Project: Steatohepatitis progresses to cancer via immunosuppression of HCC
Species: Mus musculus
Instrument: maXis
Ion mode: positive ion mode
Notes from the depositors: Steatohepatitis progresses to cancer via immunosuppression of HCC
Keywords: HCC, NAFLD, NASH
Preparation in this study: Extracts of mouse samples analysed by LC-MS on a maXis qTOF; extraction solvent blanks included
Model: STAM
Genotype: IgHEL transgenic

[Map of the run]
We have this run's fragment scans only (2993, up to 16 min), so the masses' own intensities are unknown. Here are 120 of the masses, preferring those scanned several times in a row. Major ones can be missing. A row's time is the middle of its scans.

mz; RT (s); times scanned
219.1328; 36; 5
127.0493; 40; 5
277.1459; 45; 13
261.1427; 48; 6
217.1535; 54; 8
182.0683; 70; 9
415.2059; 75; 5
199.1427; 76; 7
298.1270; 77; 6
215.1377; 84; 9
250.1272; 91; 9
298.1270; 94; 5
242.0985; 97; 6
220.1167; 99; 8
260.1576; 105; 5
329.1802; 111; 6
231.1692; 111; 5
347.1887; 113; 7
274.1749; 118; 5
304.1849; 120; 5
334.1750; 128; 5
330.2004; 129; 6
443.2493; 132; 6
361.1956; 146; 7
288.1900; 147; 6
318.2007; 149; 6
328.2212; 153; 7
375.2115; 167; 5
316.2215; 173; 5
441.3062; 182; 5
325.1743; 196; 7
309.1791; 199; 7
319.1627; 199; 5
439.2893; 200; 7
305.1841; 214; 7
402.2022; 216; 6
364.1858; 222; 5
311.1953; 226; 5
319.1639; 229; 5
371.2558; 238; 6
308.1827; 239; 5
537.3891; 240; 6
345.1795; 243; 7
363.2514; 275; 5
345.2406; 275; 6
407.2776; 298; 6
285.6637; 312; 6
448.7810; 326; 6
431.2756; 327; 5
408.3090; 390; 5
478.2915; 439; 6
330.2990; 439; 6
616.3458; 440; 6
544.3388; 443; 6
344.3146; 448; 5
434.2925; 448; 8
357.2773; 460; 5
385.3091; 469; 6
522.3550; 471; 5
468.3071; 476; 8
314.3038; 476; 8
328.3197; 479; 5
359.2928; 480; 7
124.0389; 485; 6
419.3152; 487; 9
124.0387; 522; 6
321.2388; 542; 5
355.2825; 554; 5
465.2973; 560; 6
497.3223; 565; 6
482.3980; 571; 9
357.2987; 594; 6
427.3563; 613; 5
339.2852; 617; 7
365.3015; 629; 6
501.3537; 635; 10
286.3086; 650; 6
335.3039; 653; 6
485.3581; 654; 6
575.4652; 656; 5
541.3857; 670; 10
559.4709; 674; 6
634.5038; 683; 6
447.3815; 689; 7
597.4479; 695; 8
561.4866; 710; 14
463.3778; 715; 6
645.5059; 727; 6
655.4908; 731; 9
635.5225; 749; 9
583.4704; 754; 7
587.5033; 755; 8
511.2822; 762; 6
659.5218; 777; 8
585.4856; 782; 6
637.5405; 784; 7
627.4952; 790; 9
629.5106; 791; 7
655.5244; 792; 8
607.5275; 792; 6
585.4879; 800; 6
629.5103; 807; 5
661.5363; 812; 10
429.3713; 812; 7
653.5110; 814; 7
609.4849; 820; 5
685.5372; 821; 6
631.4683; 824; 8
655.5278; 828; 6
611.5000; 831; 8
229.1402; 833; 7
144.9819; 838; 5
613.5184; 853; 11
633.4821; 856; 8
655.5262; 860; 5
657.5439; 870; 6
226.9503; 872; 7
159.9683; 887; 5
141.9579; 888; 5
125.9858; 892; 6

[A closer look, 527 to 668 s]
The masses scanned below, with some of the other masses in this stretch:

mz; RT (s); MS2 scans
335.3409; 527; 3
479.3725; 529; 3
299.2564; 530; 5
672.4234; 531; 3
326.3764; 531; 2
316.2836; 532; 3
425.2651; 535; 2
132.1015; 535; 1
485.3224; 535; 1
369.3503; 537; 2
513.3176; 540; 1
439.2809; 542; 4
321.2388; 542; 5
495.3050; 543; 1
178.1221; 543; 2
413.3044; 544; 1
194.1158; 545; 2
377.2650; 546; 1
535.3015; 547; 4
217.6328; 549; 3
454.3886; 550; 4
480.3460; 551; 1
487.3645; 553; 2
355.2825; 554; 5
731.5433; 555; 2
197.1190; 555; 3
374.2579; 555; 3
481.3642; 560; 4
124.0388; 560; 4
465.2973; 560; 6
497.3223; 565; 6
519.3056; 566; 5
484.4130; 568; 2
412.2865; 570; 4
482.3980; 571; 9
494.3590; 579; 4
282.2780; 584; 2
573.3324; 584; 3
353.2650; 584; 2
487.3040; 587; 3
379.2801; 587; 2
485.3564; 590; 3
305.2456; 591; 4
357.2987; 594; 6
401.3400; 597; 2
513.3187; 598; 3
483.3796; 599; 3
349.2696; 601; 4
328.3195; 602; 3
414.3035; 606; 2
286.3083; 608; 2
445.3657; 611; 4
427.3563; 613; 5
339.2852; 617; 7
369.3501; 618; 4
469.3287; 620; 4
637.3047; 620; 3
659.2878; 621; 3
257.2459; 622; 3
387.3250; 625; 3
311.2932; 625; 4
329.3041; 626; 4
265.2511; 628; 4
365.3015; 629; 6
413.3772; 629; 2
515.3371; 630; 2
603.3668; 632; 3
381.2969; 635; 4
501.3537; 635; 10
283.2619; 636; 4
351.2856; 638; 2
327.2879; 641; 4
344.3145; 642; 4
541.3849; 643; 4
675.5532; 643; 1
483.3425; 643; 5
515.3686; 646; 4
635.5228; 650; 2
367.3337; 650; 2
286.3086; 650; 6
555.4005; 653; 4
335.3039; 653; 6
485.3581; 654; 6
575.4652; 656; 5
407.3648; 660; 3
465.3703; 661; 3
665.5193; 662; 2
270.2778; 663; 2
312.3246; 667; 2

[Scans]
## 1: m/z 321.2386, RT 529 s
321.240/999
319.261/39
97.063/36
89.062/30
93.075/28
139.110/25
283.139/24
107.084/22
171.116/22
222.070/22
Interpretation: Best ion formula, uncertain: C20H33O3+. A better scan would help confirm this.

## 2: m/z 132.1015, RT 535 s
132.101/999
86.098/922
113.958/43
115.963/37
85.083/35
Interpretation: Best ion formula, uncertain: C6H14NO2+. A better scan would help confirm this.

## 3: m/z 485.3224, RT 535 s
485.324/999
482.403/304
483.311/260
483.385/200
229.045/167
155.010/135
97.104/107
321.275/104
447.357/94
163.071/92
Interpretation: Best ion formula, uncertain: C30H45O5+. A better scan would help confirm this.

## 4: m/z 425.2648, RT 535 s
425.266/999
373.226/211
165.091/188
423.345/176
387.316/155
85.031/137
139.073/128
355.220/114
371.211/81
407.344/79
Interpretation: Best ion formula, uncertain: C25H38NaO4+. This ion alone may not settle the call.

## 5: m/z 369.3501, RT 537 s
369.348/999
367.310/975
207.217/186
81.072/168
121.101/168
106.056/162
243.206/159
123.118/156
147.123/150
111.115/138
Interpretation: Best ion formula, uncertain: C27H45+. A better scan would help confirm this.

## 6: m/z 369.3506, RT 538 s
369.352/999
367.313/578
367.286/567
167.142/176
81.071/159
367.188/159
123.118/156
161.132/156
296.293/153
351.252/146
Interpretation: The ion is C27H45+. A better scan would help confirm this. Much of the strong signal is not assigned to this ion.

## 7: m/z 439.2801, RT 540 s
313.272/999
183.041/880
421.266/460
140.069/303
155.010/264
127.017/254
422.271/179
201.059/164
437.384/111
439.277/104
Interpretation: Best ion formula, uncertain: C21H44O7P+. Class: Glycerophospholipids.
Peak formulas, by exact mass: 439.277 C21H44O7P+ (precursor); 421.266 C21H42O6P+ (loss of H2O); 313.272 C19H37O3+; 183.041 C5H12O5P+; 155.010 C3H8O5P+
Possible structures for C21H43O7P [M+H]+ (probability): CCCCCCCCCCCCCCCC(=O)OCC(O)COP(=O)(O)OCC (0.38); CCCCCCCCCCCCCCCC(=O)OCC(O)COP(=O)(OC)OC (0.12); none of these (0.50)

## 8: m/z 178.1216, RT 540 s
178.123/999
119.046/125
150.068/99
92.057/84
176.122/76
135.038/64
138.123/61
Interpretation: Best ion formula, uncertain: C11H16NO+.

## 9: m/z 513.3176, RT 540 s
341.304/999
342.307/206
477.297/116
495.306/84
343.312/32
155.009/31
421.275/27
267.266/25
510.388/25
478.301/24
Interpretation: Probably LPG 18:0, C24H49O9P, as [M+H]+.
Peak formulas, by exact mass: 495.306 C24H48O8P+ (loss of H2O); 477.297 C24H46O7P+ (loss of 2 H2O); 341.304 C21H41O3+

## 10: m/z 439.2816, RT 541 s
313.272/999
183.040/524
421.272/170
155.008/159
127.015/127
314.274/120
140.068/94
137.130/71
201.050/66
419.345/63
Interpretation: [M+H]+ of C21H43O7P; a weak lead is CCCCCCCCCCCCCCCC(=O)OCC(O)COP(=O)(O)OCC or something close to it. Class: Glycerophospholipids.
Peak formulas, by exact mass: 421.272 C21H42O6P+ (loss of H2O); 313.272 C19H37O3+; 183.040 C5H12O5P+; 155.008 C3H8O5P+; 127.015 C2H8O4P+

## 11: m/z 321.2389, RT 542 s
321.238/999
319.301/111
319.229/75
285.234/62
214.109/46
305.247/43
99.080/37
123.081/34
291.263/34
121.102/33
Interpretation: No annotation.

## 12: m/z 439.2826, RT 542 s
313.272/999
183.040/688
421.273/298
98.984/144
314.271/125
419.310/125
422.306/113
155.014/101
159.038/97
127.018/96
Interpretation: Best ion formula, uncertain: C21H44O7P+. Class: Glycerophospholipids.
Peak formulas, by exact mass: 421.273 C21H42O6P+ (loss of H2O); 313.272 C19H37O3+; 183.040 C5H12O5P+; 98.984 H4O4P+
Possible structures for C21H43O7P [M+H]+ (probability): CCCCCCCCCCCCCCCC(=O)OCC(O)COP(=O)(O)OCC (0.38); CCCCCCCCCCCCCCCC(=O)OCC(O)COP(=O)(OC)OC (0.11); none of these (0.51)

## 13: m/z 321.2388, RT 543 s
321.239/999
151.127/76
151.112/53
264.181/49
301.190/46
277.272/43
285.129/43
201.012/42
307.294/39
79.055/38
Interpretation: Best ion formula, uncertain: C20H33O3+. A better scan would help confirm this.

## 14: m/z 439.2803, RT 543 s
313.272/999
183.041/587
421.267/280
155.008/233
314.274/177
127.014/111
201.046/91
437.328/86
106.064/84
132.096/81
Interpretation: Best ion formula, uncertain: C21H44O7P+. Class: Glycerophospholipids.
Peak formulas, by exact mass: 421.267 C21H42O6P+ (loss of H2O); 313.272 C19H37O3+; 183.041 C5H12O5P+; 155.008 C3H8O5P+; 127.014 C2H8O4P+
Possible structures for C21H43O7P [M+H]+ (probability): CCCCCCCCCCCCCCCC(=O)OCC(O)COP(=O)(O)OCC (0.38); CCCCCCCCCCCCCCCC(=O)OCC(O)COP(=O)(OC)OC (0.11); none of these (0.51)

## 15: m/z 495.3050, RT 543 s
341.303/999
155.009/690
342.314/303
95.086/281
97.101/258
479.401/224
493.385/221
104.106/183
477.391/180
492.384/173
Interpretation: Best ion formula, uncertain: C24H48O8P+. A better scan would help confirm this.
Peak formulas, by exact mass: 341.303 C21H41O3+; 155.009 C3H8O5P+; 97.101 C7H13+; 95.086 C7H11+

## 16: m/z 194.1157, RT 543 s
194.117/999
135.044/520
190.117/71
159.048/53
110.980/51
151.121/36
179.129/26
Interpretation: The ion is C11H16NO2+. A better scan would help confirm this.
Peak formulas, by exact mass: 194.117 C11H16NO2+ (precursor); 135.044 C8H7O2+ (loss of C3H9N)

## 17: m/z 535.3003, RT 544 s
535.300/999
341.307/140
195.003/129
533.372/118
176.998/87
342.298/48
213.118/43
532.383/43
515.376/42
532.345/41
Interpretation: Best ion formula, uncertain: C24H49NaO9P+. A better scan would help confirm this.

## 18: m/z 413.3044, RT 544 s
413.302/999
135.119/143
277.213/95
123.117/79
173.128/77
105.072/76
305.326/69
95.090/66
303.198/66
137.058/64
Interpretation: Best ion formula, uncertain: C27H41O3+.

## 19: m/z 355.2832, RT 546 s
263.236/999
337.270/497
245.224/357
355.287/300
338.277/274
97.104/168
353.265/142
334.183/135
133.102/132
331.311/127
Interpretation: A weak lead: MG 18:2, C21H38O4, [M+H]+.
Peak formulas, by exact mass: 337.270 C21H37O3+ (loss of H2O); 263.236 C18H31O+ (loss of C3H8O3); 245.224 C18H29+

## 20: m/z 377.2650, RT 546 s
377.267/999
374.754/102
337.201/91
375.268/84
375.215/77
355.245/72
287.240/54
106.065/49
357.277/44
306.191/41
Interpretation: Best ion formula, uncertain: C23H37O4+. A better scan would help confirm this.

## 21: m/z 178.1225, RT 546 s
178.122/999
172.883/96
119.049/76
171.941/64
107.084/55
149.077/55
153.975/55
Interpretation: Best ion formula, uncertain: C11H16NO+.

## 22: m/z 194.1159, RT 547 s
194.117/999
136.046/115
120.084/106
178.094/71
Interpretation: Best ion formula, uncertain: C11H16NO2+. A better scan would help confirm this.

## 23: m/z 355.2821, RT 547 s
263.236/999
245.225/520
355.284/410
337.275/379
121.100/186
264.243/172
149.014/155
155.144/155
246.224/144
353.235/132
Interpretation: A weak lead: MG 18:2, C21H38O4, [M+H]+.
Peak formulas, by exact mass: 355.284 C21H39O4+ (precursor); 337.275 C21H37O3+ (loss of H2O); 263.236 C18H31O+ (loss of C3H8O3); 245.225 C18H29+; 121.100 C9H13+

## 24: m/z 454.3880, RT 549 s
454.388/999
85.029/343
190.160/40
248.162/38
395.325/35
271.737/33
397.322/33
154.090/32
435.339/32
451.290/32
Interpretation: Best ion formula, uncertain: C27H52NO4+.
Peak formulas, by exact mass: 454.388 C27H52NO4+ (precursor); 248.162 C15H22NO2+; 85.029 C4H5O2+

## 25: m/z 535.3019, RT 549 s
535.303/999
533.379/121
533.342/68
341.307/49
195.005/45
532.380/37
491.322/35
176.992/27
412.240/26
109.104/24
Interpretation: Best ion formula, uncertain: C24H49NaO9P+. A better scan would help confirm this.

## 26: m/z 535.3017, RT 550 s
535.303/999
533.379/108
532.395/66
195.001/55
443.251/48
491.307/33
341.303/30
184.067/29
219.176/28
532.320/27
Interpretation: Best ion formula, uncertain: C24H49NaO9P+. A better scan would help confirm this.

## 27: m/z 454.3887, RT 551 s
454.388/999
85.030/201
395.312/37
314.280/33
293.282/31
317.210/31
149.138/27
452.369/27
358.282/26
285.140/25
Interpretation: Best ion formula, uncertain: C27H52NO4+.

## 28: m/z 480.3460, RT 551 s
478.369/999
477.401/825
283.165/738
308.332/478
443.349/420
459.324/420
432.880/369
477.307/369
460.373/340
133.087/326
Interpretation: Best ion formula, uncertain: C24H51NO6P+. A better scan would help confirm this.

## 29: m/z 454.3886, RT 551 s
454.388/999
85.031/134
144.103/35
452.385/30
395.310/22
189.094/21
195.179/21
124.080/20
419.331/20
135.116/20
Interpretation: Best ion formula, uncertain: C27H52NO4+.

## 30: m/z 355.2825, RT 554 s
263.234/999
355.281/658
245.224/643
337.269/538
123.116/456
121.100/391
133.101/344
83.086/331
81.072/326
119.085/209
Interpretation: Fragments with one fitting formula: 133.101 C10H13+, 123.116 C9H15+, 119.085 C9H11+, 83.086 C6H11+.

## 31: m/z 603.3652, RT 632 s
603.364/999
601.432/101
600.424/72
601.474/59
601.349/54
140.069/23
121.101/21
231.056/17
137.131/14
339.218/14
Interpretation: Fragments with one fitting formula: 121.101 C9H13+.

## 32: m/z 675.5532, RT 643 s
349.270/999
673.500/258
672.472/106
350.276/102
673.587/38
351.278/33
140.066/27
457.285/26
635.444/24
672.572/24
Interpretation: Likely formula C20H38O3 ([2M+Na]+, ion C40H76NaO6+). Class: Fatty Acyls. This ion alone may not settle the call.

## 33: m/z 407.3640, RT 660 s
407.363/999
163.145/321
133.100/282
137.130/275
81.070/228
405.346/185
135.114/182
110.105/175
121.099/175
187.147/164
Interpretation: Fragments with one fitting formula: 133.100 C10H13+, 81.070 C6H9+.

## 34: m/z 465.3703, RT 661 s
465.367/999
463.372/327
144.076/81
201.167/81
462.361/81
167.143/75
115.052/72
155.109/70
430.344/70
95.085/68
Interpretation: The ion is C30H50NaO2+. This ion alone may not settle the call.

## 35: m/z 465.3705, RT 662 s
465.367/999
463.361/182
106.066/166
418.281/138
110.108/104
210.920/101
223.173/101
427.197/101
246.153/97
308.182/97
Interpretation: Best ion formula, uncertain: C30H50NaO2+. This ion alone may not settle the call.

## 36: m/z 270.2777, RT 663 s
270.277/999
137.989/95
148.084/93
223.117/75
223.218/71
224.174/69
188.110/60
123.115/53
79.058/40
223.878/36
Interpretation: Best ion formula, uncertain: C17H36NO+.

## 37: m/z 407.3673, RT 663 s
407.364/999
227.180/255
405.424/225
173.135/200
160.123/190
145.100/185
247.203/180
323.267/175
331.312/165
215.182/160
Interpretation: Best ion formula, uncertain: C30H47+. A better scan would help confirm this. Much of the strong signal is not assigned to this ion.

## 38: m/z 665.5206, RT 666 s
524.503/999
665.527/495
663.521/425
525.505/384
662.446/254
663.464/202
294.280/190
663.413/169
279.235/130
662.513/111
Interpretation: Likely formula C35H73N2O7P ([M+H]+, ion C35H74N2O7P+). Class: Organic phosphoric acids and derivatives. A better scan would help confirm this.
Peak formulas, by exact mass: 665.527 C35H74N2O7P+ (precursor); 524.503 C33H66NO3+; 294.280 C19H36NO+

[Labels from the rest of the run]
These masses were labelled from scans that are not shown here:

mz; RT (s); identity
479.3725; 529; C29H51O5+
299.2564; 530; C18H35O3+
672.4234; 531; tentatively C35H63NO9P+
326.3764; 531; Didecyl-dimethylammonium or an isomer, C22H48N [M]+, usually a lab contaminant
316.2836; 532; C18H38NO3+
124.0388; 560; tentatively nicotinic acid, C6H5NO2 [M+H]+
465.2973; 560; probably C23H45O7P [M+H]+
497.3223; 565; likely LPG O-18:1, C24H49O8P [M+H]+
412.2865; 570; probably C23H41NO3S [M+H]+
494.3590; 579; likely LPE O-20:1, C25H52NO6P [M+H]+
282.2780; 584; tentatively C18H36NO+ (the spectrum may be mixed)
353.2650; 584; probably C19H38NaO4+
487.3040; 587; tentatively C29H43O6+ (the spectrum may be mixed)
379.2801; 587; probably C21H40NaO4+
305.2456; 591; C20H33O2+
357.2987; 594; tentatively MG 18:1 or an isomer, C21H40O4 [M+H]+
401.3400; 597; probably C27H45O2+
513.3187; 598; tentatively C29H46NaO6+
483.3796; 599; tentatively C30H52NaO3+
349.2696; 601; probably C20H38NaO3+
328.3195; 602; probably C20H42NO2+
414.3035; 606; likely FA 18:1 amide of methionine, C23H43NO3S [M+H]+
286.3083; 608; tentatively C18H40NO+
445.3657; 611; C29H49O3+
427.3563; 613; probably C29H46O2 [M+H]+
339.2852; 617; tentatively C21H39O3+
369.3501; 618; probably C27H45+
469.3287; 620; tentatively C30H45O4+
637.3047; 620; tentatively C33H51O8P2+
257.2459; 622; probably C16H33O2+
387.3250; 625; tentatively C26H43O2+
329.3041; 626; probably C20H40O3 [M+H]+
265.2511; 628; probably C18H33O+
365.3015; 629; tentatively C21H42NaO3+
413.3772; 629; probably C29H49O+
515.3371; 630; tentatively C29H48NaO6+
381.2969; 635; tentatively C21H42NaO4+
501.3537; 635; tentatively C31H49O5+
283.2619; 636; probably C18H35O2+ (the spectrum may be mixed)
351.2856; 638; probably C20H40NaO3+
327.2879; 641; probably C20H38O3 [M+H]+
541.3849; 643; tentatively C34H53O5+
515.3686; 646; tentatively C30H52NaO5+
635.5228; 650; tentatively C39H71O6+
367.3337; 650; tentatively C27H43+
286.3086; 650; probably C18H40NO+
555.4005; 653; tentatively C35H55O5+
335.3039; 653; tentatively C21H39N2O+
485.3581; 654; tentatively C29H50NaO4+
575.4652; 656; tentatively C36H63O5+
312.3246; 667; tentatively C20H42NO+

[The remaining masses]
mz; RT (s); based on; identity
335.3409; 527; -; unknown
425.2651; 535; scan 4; tentatively C25H38NaO4+
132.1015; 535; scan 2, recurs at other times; tentatively C6H14NO2+ (perhaps background, or a peak's tail)
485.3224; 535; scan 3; tentatively C30H45O5+
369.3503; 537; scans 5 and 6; tentatively C27H45+
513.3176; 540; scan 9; likely LPG 18:0, C24H49O9P [M+H]+
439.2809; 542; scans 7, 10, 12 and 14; tentatively CCCCCCCCCCCCCCCC(=O)OCC(O)COP(=O)(O)OCC or an isomer, C21H43O7P [M+H]+
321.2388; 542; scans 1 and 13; tentatively C20H33O3+
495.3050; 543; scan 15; tentatively C24H48O8P+
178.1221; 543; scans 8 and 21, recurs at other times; tentatively C11H16NO+ (perhaps background, or a peak's tail)
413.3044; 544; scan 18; tentatively C27H41O3+
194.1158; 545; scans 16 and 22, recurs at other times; probably C11H16NO2+ (perhaps background, or a peak's tail)
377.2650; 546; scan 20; tentatively C23H37O4+
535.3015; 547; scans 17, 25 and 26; tentatively C24H49NaO9P+
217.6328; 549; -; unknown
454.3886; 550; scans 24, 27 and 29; tentatively C27H52NO4+
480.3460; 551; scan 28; tentatively C24H51NO6P+
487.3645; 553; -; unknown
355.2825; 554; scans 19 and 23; tentatively MG 18:2, C21H38O4 [M+H]+
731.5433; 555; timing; probably [2M+Na]+ of the molecule that gives 355.2825 (tentatively MG 18:2)
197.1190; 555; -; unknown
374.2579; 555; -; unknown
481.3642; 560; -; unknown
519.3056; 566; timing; probably [M+Na]+ of the molecule that gives 497.3223 (likely LPG O-18:1)
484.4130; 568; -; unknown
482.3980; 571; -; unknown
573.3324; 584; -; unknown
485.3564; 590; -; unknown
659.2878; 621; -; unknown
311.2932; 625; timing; probably [M+H-H2O]+ of the molecule that gives 329.3041 (C20H40O3)
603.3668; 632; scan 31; unknown
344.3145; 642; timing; probably [M+NH4]+ of the molecule that gives 327.2879 (C20H38O3)
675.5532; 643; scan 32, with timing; probably [2M+Na]+ of the molecule that gives 327.2879 (C20H38O3)
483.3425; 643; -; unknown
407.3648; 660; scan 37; tentatively C30H47+ (the spectrum may be mixed)
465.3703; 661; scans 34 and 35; probably C30H50NaO2+
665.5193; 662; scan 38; probably C35H73N2O7P [M+H]+
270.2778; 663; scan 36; tentatively C17H36NO+

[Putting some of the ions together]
- At 554 s, 2 masses probably come from one molecule, tentatively MG 18:2 (C21H38O4): 355.2825 [M+H]+ and 731.5433 [2M+Na]+.
- At 565 s, 2 masses probably come from one molecule, likely LPG O-18:1 (C24H49O8P): 497.3223 [M+H]+ and 519.3056 [M+Na]+.
- At 626 s, 2 masses probably come from one molecule, C20H40O3: 329.3041 [M+H]+ and 311.2932 [M+H-H2O]+.
- At 641 s, 3 masses probably come from one molecule, C20H38O3: 327.2879 [M+H]+, 344.3145 [M+NH4]+ and 675.5532 [2M+Na]+.